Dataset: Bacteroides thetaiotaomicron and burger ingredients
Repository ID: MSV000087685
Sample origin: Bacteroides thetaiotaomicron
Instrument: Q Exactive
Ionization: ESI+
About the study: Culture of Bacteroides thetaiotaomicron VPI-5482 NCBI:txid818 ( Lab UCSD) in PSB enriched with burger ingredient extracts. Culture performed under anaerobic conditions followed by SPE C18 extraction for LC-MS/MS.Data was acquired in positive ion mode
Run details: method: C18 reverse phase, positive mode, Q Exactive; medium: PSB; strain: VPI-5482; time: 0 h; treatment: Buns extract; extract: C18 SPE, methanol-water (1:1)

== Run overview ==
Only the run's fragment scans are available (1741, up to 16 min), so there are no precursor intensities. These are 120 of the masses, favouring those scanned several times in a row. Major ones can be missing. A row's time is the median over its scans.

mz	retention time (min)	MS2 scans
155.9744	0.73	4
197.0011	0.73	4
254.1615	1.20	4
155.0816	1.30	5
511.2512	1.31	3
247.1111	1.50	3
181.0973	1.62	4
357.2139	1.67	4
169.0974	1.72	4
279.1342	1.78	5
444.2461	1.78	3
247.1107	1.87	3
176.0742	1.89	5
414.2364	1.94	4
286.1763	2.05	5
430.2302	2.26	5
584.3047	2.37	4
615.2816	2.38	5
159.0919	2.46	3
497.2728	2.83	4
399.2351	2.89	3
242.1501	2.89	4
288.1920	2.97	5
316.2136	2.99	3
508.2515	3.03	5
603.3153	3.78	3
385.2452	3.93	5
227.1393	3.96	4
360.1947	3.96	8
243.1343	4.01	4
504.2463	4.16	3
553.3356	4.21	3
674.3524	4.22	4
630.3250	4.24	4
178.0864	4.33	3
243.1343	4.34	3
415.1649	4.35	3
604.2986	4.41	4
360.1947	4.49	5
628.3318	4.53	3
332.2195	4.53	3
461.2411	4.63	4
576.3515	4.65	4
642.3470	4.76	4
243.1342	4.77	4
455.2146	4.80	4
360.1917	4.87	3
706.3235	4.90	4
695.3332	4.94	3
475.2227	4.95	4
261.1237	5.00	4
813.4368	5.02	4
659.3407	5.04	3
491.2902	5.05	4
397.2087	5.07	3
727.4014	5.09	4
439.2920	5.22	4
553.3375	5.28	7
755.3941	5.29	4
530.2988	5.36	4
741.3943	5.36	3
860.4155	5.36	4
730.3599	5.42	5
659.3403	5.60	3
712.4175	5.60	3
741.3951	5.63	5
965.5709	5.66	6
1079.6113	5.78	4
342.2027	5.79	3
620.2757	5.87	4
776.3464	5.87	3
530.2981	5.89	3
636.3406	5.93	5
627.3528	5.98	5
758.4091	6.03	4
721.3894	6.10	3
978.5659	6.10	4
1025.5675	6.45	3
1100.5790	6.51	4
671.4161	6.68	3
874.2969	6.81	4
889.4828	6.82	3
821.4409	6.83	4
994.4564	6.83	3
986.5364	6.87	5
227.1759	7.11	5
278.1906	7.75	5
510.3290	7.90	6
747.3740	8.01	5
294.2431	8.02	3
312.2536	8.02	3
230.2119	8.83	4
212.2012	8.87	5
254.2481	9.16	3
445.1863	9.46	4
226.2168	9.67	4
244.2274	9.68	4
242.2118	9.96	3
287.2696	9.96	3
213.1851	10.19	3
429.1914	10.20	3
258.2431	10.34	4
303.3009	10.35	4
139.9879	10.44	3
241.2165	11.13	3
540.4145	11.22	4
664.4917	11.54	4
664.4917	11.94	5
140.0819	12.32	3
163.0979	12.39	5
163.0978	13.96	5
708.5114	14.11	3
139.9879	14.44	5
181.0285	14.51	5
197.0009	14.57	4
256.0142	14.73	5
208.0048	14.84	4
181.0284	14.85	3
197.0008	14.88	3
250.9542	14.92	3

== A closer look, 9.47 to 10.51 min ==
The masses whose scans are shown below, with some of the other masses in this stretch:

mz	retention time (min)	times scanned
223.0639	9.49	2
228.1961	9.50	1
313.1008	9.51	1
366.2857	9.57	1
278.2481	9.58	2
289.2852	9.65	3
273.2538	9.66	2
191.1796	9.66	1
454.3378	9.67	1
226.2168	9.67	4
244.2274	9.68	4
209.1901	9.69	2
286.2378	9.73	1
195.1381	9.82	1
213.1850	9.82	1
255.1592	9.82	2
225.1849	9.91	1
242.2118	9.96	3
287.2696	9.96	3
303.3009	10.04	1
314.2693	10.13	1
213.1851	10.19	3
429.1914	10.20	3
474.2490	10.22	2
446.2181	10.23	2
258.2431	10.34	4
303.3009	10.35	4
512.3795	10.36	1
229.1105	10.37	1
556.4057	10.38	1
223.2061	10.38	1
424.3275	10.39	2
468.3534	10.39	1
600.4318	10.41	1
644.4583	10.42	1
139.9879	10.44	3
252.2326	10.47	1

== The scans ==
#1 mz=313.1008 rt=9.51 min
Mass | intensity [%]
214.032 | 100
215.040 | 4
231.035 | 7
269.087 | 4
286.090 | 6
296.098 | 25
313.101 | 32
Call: Ion formula probably C17H17N2O2S+. Estimated probability 0.67.
Annotated peaks: 313.101: C17H17N2O2S+ precursor | 296.098: C17H16N2OS+• | 286.090: C16H16NO2S+ loss of HCN | 214.032: C12H8NOS+ loss of C5H9NO

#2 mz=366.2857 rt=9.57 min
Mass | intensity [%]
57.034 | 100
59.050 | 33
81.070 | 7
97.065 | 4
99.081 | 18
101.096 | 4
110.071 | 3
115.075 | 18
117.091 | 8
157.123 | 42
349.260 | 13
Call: Ion C18H40NO6+, likely [M+NH4]+ of C18H36O6; structure open. Estimated probability 0.99.
Possible structures for C18H36O6 [M+NH4]+ (probability): 0.38 C=CCOCC(C)OCC(C)OCC(C)OCC(C)OCC(C)O | 0.17 C=CCOC(C)COC(C)COC(C)COC(C)COC(C)CO | 0.16 CC1COC(C)COC(C)COC(C)COC(C)COC(C)CO1 | 0.29 not listed
Annotated peaks: 349.260: C18H37O6+ loss of NH3 | 157.123: C9H17O2+ | 117.091: C6H13O2+ | 115.075: C6H11O2+ | 99.081: C6H11O+ | 97.065: C6H9O+ | 81.070: C6H9+ | 59.050: C3H7O+ | 57.034: C3H5O+

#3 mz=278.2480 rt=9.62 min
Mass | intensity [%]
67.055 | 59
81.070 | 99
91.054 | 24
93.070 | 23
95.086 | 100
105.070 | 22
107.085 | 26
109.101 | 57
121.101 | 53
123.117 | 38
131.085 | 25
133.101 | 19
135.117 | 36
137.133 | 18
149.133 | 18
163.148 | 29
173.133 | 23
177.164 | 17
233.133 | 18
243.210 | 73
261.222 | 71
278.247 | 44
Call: Ion formula C18H32NO+; adduct and structure open. Estimated probability 0.96.
Annotated peaks: 278.247: C18H32NO+ precursor | 261.222: C18H29O+ loss of NH3 | 243.210: C18H27+ loss of H2O + NH3 | 177.164: C13H21+ | 163.148: C12H19+ | 149.133: C11H17+ | 137.133: C10H17+ | 135.117: C10H15+ | 133.101: C10H13+ | 131.085: C10H11+ | 123.117: C9H15+ | 121.101: C9H13+ | 109.101: C8H13+ | 107.085: C8H11+ | 105.070: C8H9+ | 95.086: C7H11+ | 93.070: C7H9+ | 91.054: C7H7+ | 81.070: C6H9+ | 67.055: C5H7+

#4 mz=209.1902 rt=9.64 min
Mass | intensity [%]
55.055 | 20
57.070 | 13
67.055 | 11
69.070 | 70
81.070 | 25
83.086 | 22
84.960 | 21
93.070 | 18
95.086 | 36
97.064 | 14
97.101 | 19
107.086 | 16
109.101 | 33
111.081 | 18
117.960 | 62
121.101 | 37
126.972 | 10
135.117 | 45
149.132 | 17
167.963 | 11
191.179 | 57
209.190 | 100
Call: Ion formula C14H25O+; adduct and structure open. Estimated probability 1.00. Class: Fatty Acyls.
Annotated peaks: 209.190: C14H25O+ precursor | 191.179: C14H23+ loss of H2O | 149.132: C11H17+ loss of C3H8O | 135.117: C10H15+ loss of C4H10O | 121.101: C9H13+ loss of C5H12O | 111.081: C7H11O+ loss of C7H14 | 109.101: C8H13+ | 107.086: C8H11+ | 97.101: C7H13+ | 97.064: C6H9O+ | 95.086: C7H11+ | 93.070: C7H9+ | 83.086: C6H11+ | 81.070: C6H9+ | 69.070: C5H9+ | 67.055: C5H7+ | 57.070: C4H9+ | 55.055: C4H7+

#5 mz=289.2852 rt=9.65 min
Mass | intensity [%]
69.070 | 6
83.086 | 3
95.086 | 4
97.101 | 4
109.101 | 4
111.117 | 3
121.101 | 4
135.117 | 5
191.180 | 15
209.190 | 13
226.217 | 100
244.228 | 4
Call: Ion formula probably C16H37N2O2+. Estimated probability 0.62.
Annotated peaks: 226.217: C14H28NO+ | 135.117: C10H15+ | 109.101: C8H13+ | 95.086: C7H11+ | 69.070: C5H9+

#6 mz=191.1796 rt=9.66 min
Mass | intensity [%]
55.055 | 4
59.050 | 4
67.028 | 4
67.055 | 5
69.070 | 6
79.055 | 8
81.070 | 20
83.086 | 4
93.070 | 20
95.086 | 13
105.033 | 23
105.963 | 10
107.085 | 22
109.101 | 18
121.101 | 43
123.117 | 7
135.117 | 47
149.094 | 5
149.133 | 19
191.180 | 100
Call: Ion formula C14H23+; adduct and structure open. May be an in-source fragment. Estimated probability 1.00.
Annotated peaks: 191.180: C14H23+ precursor | 149.133: C11H17+ loss of C3H6 | 135.117: C10H15+ loss of C4H8 | 123.117: C9H15+ loss of C5H8 | 121.101: C9H13+ loss of C5H10 | 109.101: C8H13+ loss of C6H10 | 107.085: C8H11+ loss of C6H12 | 95.086: C7H11+ loss of C7H12 | 93.070: C7H9+ loss of C7H14 | 83.086: C6H11+ | 81.070: C6H9+ | 79.055: C6H7+ | 69.070: C5H9+ | 67.055: C5H7+ | 55.055: C4H7+

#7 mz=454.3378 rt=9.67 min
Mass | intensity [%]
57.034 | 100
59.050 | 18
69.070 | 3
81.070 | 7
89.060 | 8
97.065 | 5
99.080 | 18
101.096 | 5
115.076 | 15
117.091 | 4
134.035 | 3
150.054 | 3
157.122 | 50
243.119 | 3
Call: Ion C22H48NO8+, likely [M+NH4]+ of C22H44O8; structure open. Estimated probability 0.92. Class: Organooxygen compounds.
Annotated peaks: 157.122: C9H17O2+ | 115.076: C6H11O2+ | 101.096: C6H13O+ | 99.080: C6H11O+ | 97.065: C6H9O+ | 89.060: C4H9O2+ | 81.070: C6H9+ | 59.050: C3H7O+ | 57.034: C3H5O+

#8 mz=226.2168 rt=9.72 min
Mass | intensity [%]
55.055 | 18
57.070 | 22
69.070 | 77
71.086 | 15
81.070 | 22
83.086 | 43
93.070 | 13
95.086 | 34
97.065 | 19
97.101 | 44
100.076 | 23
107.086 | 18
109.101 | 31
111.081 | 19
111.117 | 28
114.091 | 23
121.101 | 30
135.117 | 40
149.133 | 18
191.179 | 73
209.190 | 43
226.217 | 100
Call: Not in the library, but it fragments like FA 18:1 amide offset by -56.0626 = -C4H8. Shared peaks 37, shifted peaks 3. Ion C14H28NO+, neutral C14H27NO. Likely change: C4H8 fewer (shorter chain).
Annotated peaks: 226.217: C14H28NO+ precursor | 209.190: C14H25O+ loss of NH3 | 191.179: C14H23+ loss of H2O + NH3 | 149.133: C11H17+ | 121.101: C9H13+ | 114.091: C6H12NO+ | 111.117: C8H15+ | 111.081: C7H11O+ | 109.101: C8H13+ | 107.086: C8H11+ | 100.076: C5H10NO+ | 97.101: C7H13+ | 97.065: C6H9O+ | 95.086: C7H11+ | 93.070: C7H9+ | 83.086: C6H11+ | 81.070: C6H9+ | 71.086: C5H11+ | 69.070: C5H9+ | 57.070: C4H9+ | 55.055: C4H7+

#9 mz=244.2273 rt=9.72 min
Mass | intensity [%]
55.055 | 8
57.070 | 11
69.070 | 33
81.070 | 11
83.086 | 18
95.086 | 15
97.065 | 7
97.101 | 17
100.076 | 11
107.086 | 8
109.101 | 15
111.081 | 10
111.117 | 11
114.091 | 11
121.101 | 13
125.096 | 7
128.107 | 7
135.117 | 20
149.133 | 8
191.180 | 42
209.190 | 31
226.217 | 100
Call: Ion formula C14H30NO2+; adduct and structure open. Estimated probability 1.00.
Annotated peaks: 226.217: C14H28NO+ loss of H2O | 209.190: C14H25O+ loss of H2O + NH3 | 191.180: C14H23+ loss of 2 H2O + NH3 | 149.133: C11H17+ | 128.107: C7H14NO+ | 125.096: C8H13O+ | 121.101: C9H13+ | 114.091: C6H12NO+ | 111.117: C8H15+ | 111.081: C7H11O+ | 109.101: C8H13+ | 107.086: C8H11+ | 100.076: C5H10NO+ | 97.101: C7H13+ | 97.065: C6H9O+ | 95.086: C7H11+ | 83.086: C6H11+ | 81.070: C6H9+ | 69.070: C5H9+ | 57.070: C4H9+ | 55.055: C4H7+

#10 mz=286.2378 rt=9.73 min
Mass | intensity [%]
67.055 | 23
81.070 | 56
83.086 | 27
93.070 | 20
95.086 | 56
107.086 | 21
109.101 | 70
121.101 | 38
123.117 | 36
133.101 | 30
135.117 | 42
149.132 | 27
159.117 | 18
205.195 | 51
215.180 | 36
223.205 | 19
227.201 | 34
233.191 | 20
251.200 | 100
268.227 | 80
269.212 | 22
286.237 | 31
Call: Ion formula C16H32NO3+; adduct and structure open. Estimated probability 1.00.
Annotated peaks: 286.237: C16H32NO3+ precursor | 269.212: C16H29O3+ loss of NH3 | 268.227: C16H30NO2+ loss of H2O | 251.200: C16H27O2+ loss of H2O + NH3 | 233.191: C16H25O+ loss of 2 H2O + NH3 | 227.201: C14H27O2+ loss of C2H5NO | 223.205: C15H27O+ loss of CH5NO2 | 215.180: C16H23+ | 205.195: C15H25+ | 149.132: C11H17+ | 135.117: C10H15+ | 133.101: C10H13+ | 123.117: C9H15+ | 121.101: C9H13+ | 109.101: C8H13+ | 107.086: C8H11+ | 95.086: C7H11+ | 93.070: C7H9+ | 83.086: C6H11+ | 81.070: C6H9+ | 67.055: C5H7+

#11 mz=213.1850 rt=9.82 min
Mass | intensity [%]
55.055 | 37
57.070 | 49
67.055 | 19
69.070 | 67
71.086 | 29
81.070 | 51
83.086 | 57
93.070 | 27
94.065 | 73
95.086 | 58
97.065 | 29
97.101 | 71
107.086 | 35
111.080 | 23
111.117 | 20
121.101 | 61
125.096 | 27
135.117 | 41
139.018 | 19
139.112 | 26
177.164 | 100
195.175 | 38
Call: Ion formula C13H25O2+; adduct and structure open. Estimated probability 1.00.
Possible structures (probability): 0.04 13-Hydroxytridecanoic acid, O=C(O)CCCCCCCCCCCCO as [M+H-H2O]+ | 0.04 delta-Tridecalactone, CCCCCCCCC1CCCC(=O)O1 as [M+H]+ | 0.03 8-hydroxytridecanoic acid, CCCCCC(O)CCCCCCC(=O)O as [M+H-H2O]+ | 0.89 not listed
Annotated peaks: 195.175: C13H23O+ loss of H2O | 177.164: C13H21+ loss of 2 H2O | 139.112: C9H15O+ loss of C4H10O | 135.117: C10H15+ | 125.096: C8H13O+ loss of C5H12O | 111.117: C8H15+ | 111.080: C7H11O+ | 107.086: C8H11+ | 97.101: C7H13+ | 97.065: C6H9O+ | 95.086: C7H11+ | 93.070: C7H9+ | 83.086: C6H11+ | 81.070: C6H9+ | 71.086: C5H11+ | 69.070: C5H9+ | 67.055: C5H7+ | 57.070: C4H9+ | 55.055: C4H7+

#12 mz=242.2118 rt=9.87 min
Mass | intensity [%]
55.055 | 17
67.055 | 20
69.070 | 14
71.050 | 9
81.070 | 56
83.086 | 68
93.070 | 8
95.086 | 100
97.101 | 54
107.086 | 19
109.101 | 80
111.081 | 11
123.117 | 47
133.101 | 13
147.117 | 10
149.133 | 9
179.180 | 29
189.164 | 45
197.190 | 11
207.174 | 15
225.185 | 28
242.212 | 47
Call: Ion formula C14H28NO2+; adduct and structure open. Estimated probability 0.99.
Annotated peaks: 242.212: C14H28NO2+ precursor | 225.185: C14H25O2+ loss of NH3 | 207.174: C14H23O+ loss of H2O + NH3 | 197.190: C13H25O+ loss of CH3NO | 189.164: C14H21+ loss of 2 H2O + NH3 | 179.180: C13H23+ loss of CH5NO2 | 149.133: C11H17+ | 147.117: C11H15+ | 133.101: C10H13+ | 123.117: C9H15+ | 111.081: C7H11O+ | 109.101: C8H13+ | 107.086: C8H11+ | 97.101: C7H13+ | 95.086: C7H11+ | 93.070: C7H9+ | 83.086: C6H11+ | 81.070: C6H9+ | 71.050: C4H7O+ | 69.070: C5H9+ | 67.055: C5H7+ | 55.055: C4H7+

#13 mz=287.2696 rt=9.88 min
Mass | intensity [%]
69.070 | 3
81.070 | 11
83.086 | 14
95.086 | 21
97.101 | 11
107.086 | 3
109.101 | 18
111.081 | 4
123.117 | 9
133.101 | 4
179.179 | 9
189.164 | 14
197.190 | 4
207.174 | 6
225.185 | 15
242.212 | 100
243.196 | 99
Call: Losses from the precursor: C2H7N to 242.212. By mass alone: 123.117 C9H15+, 109.101 C8H13+, 97.101 C7H13+, 95.086 C7H11+, 83.086 C6H11+, 81.070 C6H9+. No formula scored well. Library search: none.

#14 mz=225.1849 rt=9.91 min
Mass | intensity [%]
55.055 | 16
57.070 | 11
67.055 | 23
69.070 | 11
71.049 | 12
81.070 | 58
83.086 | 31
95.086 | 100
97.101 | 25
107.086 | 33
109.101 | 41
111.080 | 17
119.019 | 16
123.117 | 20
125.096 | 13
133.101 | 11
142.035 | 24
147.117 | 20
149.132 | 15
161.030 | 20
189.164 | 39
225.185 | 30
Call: Ion formula C14H25O2+; adduct and structure open. Estimated probability 1.00.
Annotated peaks: 225.185: C14H25O2+ precursor | 189.164: C14H21+ loss of 2 H2O | 149.132: C11H17+ loss of C3H8O2 | 147.117: C11H15+ | 125.096: C8H13O+ | 123.117: C9H15+ | 111.080: C7H11O+ | 109.101: C8H13+ | 107.086: C8H11+ | 97.101: C7H13+ | 95.086: C7H11+ | 83.086: C6H11+ | 81.070: C6H9+ | 71.049: C4H7O+ | 69.070: C5H9+ | 67.055: C5H7+ | 57.070: C4H9+ | 55.055: C4H7+

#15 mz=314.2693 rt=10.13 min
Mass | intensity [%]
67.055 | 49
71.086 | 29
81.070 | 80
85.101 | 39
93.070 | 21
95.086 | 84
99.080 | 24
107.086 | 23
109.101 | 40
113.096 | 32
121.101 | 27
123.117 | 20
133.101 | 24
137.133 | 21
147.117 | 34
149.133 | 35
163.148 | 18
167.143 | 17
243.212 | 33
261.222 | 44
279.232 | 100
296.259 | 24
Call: Ion formula C18H36NO3+; adduct and structure open. Estimated probability 1.00.
Annotated peaks: 296.259: C18H34NO2+ loss of H2O | 279.232: C18H31O2+ loss of H2O + NH3 | 261.222: C18H29O+ loss of 2 H2O + NH3 | 243.212: C18H27+ | 167.143: C11H19O+ | 163.148: C12H19+ | 149.133: C11H17+ | 147.117: C11H15+ | 137.133: C10H17+ | 133.101: C10H13+ | 123.117: C9H15+ | 121.101: C9H13+ | 113.096: C7H13O+ | 109.101: C8H13+ | 107.086: C8H11+ | 99.080: C6H11O+ | 95.086: C7H11+ | 93.070: C7H9+ | 85.101: C6H13+ | 81.070: C6H9+ | 71.086: C5H11+ | 67.055: C5H7+

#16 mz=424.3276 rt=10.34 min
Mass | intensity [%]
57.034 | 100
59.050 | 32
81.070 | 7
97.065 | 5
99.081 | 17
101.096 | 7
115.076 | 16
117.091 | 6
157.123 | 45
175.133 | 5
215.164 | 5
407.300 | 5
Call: Tentatively C=CCOCC(C)OCC(C)OCC(C)OCC(C)OCC(C)OCC(C)O (C21H42O7, [M+NH4]+). Estimated probability 0.61.
Possible structures for C21H42O7 [M+NH4]+ (probability): 0.61 C=CCOCC(C)OCC(C)OCC(C)OCC(C)OCC(C)OCC(C)O | 0.03 C=CCOC(C)COC(C)COC(C)COC(C)COC(C)COC(C)CO (in silico) | 0.36 not listed
Annotated peaks: 407.300: C21H43O7+ loss of NH3 | 215.164: C12H23O3+ | 175.133: C9H19O3+ | 157.123: C9H17O2+ | 117.091: C6H13O2+ | 115.076: C6H11O2+ | 101.096: C6H13O+ | 99.081: C6H11O+ | 97.065: C6H9O+ | 81.070: C6H9+ | 59.050: C3H7O+ | 57.034: C3H5O+

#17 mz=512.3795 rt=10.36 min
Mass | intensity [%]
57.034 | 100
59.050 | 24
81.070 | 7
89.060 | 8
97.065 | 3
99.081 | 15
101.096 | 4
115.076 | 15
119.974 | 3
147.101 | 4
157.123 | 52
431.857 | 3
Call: Ion C25H54NO9+, likely [M+NH4]+ of C25H50O9; structure open. Estimated probability 0.87.
Annotated peaks: 157.123: C9H17O2+ | 115.076: C6H11O2+ | 99.081: C6H11O+ | 89.060: C4H9O2+ | 81.070: C6H9+ | 59.050: C3H7O+ | 57.034: C3H5O+

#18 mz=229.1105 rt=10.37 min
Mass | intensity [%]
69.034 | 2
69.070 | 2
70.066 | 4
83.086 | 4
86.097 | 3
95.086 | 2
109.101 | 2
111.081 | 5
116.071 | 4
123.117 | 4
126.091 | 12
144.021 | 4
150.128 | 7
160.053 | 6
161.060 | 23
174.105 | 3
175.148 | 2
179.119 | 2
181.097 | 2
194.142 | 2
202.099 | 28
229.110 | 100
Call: Losses from the precursor: HCN to 202.099. By mass alone: 150.128 C10H16N+, 126.091 C7H12NO+, 123.117 C9H15+, 111.081 C7H11O+, 109.101 C8H13+, 95.086 C7H11+, 86.097 C5H12N+, 83.086 C6H11+, 70.066 C4H8N+, 69.070 C5H9+, 69.034 C4H5O+. Candidate ion formulas, none certain: C11H18ClN2O+ 0.39. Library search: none.

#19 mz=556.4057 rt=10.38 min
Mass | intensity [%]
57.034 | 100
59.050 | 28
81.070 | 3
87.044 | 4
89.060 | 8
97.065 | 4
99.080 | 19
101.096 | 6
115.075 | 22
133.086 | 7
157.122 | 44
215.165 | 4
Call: Ion C27H58NO10+, likely [M+NH4]+ of C27H54O10; structure open. Estimated probability 0.87.
Possible structures for C27H54O10 [M+NH4]+ (probability): 0.16 C=CCOCC(C)OCC(C)OCC(C)OCC(C)OCC(C)OCC(C)OCCOCCOCCO (in silico) | 0.84 not listed
Annotated peaks: 157.122: C9H17O2+ | 133.086: C6H13O3+ | 115.075: C6H11O2+ | 101.096: C6H13O+ | 99.080: C6H11O+ | 97.065: C6H9O+ | 89.060: C4H9O2+ | 59.050: C3H7O+ | 57.034: C3H5O+

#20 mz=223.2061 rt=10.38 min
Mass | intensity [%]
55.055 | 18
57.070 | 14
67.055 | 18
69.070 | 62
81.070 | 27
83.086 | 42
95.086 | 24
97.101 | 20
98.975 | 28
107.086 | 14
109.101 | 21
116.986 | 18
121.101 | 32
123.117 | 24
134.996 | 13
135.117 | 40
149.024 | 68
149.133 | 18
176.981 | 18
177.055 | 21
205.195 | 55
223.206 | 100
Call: Ion formula C15H27O+; adduct and structure open. Estimated probability 1.00.
Annotated peaks: 223.206: C15H27O+ precursor | 205.195: C15H25+ loss of H2O | 149.133: C11H17+ loss of C4H10O | 135.117: C10H15+ loss of C5H12O | 123.117: C9H15+ | 121.101: C9H13+ | 109.101: C8H13+ | 107.086: C8H11+ | 97.101: C7H13+ | 95.086: C7H11+ | 83.086: C6H11+ | 81.070: C6H9+ | 69.070: C5H9+ | 67.055: C5H7+ | 57.070: C4H9+ | 55.055: C4H7+

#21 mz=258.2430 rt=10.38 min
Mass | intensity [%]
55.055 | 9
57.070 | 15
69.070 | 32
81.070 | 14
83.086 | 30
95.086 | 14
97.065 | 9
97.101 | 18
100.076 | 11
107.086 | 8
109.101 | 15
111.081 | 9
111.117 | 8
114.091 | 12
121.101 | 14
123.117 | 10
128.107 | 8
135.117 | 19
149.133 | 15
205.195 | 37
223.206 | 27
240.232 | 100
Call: Ion formula C15H32NO2+; adduct and structure open. Estimated probability 1.00.
Annotated peaks: 240.232: C15H30NO+ loss of H2O | 223.206: C15H27O+ loss of H2O + NH3 | 205.195: C15H25+ loss of 2 H2O + NH3 | 135.117: C10H15+ | 128.107: C7H14NO+ | 123.117: C9H15+ | 121.101: C9H13+ | 114.091: C6H12NO+ | 111.117: C8H15+ | 111.081: C7H11O+ | 109.101: C8H13+ | 107.086: C8H11+ | 100.076: C5H10NO+ | 97.101: C7H13+ | 97.065: C6H9O+ | 95.086: C7H11+ | 83.086: C6H11+ | 81.070: C6H9+ | 69.070: C5H9+ | 57.070: C4H9+ | 55.055: C4H7+

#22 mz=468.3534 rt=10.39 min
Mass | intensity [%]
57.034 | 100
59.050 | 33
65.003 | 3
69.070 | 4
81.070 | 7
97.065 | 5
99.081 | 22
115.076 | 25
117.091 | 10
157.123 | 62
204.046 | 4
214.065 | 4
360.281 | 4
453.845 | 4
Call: Ion C23H50NO8+, likely [M+NH4]+ of C23H46O8; structure open. Estimated probability 0.82.
Annotated peaks: 157.123: C9H17O2+ | 117.091: C6H13O2+ | 115.076: C6H11O2+ | 99.081: C6H11O+ | 97.065: C6H9O+ | 81.070: C6H9+ | 69.070: C5H9+ | 59.050: C3H7O+ | 57.034: C3H5O+

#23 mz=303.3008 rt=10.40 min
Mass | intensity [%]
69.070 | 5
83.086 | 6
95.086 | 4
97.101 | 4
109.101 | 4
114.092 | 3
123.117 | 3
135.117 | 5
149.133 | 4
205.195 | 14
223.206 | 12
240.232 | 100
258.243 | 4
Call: Ion formula probably C17H39N2O2+. Estimated probability 0.50.
Annotated peaks: 258.243: C15H32NO2+ loss of C2H7N | 240.232: C15H30NO+ | 135.117: C10H15+ | 83.086: C6H11+ | 69.070: C5H9+

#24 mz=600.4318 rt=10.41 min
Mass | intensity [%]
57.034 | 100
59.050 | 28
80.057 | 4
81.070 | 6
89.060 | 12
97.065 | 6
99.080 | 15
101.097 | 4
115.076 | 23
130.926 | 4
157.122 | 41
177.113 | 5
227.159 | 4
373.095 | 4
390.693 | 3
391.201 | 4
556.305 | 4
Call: Ion C29H62NO11+, likely [M+NH4]+ of C29H58O11; structure open. Estimated probability 0.86.
Annotated peaks: 177.113: C8H17O4+ | 157.122: C9H17O2+ | 115.076: C6H11O2+ | 101.097: C6H13O+ | 99.080: C6H11O+ | 97.065: C6H9O+ | 89.060: C4H9O2+ | 81.070: C6H9+ | 59.050: C3H7O+ | 57.034: C3H5O+

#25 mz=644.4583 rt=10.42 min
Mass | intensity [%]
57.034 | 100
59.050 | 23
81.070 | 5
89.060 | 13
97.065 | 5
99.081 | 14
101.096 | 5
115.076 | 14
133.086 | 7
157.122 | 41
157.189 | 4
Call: Ion C31H66NO12+, likely [M+NH4]+ of C31H62O12; structure open. Estimated probability 0.92. Class: Organooxygen compounds.
Possible structures for C31H62O12 [M+NH4]+ (probability): 0.10 C=CCOCC(C)OCC(C)OCC(C)OCC(C)OCC(C)OCC(C)OCCOCCOCCOCCOCCO (in silico) | 0.90 not listed
Annotated peaks: 157.122: C9H17O2+ | 133.086: C6H13O3+ | 115.076: C6H11O2+ | 101.096: C6H13O+ | 99.081: C6H11O+ | 97.065: C6H9O+ | 89.060: C4H9O2+ | 81.070: C6H9+ | 59.050: C3H7O+ | 57.034: C3H5O+

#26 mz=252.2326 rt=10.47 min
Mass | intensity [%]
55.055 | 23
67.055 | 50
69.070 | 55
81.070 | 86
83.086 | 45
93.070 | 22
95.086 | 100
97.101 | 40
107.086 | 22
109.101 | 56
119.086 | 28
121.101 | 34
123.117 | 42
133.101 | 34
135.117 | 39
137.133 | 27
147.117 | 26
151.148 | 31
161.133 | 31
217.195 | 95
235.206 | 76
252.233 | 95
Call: A weak lead: FA 16:2 amide, C16H29NO, [M+H]+. Estimated probability 0.54.
Annotated peaks: 252.233: C16H30NO+ precursor | 235.206: C16H27O+ loss of NH3 | 217.195: C16H25+ loss of H2O + NH3 | 151.148: C11H19+ | 137.133: C10H17+ | 135.117: C10H15+ | 133.101: C10H13+ | 123.117: C9H15+ | 121.101: C9H13+ | 119.086: C9H11+ | 109.101: C8H13+ | 107.086: C8H11+ | 97.101: C7H13+ | 95.086: C7H11+ | 93.070: C7H9+ | 83.086: C6H11+ | 81.070: C6H9+ | 69.070: C5H9+ | 67.055: C5H7+ | 55.055: C4H7+

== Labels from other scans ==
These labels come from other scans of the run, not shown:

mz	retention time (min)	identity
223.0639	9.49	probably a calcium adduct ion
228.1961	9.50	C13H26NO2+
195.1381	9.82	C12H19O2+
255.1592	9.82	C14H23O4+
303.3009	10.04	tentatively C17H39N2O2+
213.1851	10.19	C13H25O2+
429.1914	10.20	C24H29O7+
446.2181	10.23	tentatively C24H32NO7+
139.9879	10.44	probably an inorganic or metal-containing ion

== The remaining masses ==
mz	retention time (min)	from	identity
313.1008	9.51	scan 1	tentatively C17H17N2O2S+
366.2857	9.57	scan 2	probably C18H36O6 [M+NH4]+
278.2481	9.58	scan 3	C18H32NO+
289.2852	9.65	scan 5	tentatively C16H37N2O2+
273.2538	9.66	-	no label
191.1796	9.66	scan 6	C14H23+
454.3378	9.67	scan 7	probably C22H44O8 [M+NH4]+
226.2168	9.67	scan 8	C14H28NO+
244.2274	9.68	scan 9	C14H30NO2+
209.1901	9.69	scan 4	C14H25O+
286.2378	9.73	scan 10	C16H32NO3+
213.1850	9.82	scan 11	C13H25O2+
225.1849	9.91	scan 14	C14H25O2+
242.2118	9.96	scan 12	C14H28NO2+
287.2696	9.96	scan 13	no label
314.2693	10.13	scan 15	C18H36NO3+
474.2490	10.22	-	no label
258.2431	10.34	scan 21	C15H32NO2+
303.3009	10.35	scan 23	tentatively C17H39N2O2+
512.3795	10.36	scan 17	probably C25H50O9 [M+NH4]+, in a PEG-type series, so probably a contaminant
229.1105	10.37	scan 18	no label
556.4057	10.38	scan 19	probably C27H54O10 [M+NH4]+, in a PEG-type series, so probably a contaminant
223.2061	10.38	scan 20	C15H27O+
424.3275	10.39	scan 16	tentatively C=CCOCC(C)OCC(C)OCC(C)OCC(C)OCC(C)OCC(C)O, C21H42O7 [M+NH4]+, usually a lab contaminant
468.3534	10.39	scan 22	probably C23H46O8 [M+NH4]+, in a PEG-type series, so probably a contaminant
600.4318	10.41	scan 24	probably C29H58O11 [M+NH4]+, in a PEG-type series, so probably a contaminant
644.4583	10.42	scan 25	probably C31H62O12 [M+NH4]+, in a PEG-type series, so probably a contaminant
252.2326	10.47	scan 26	tentatively FA 16:2 amide, C16H29NO [M+H]+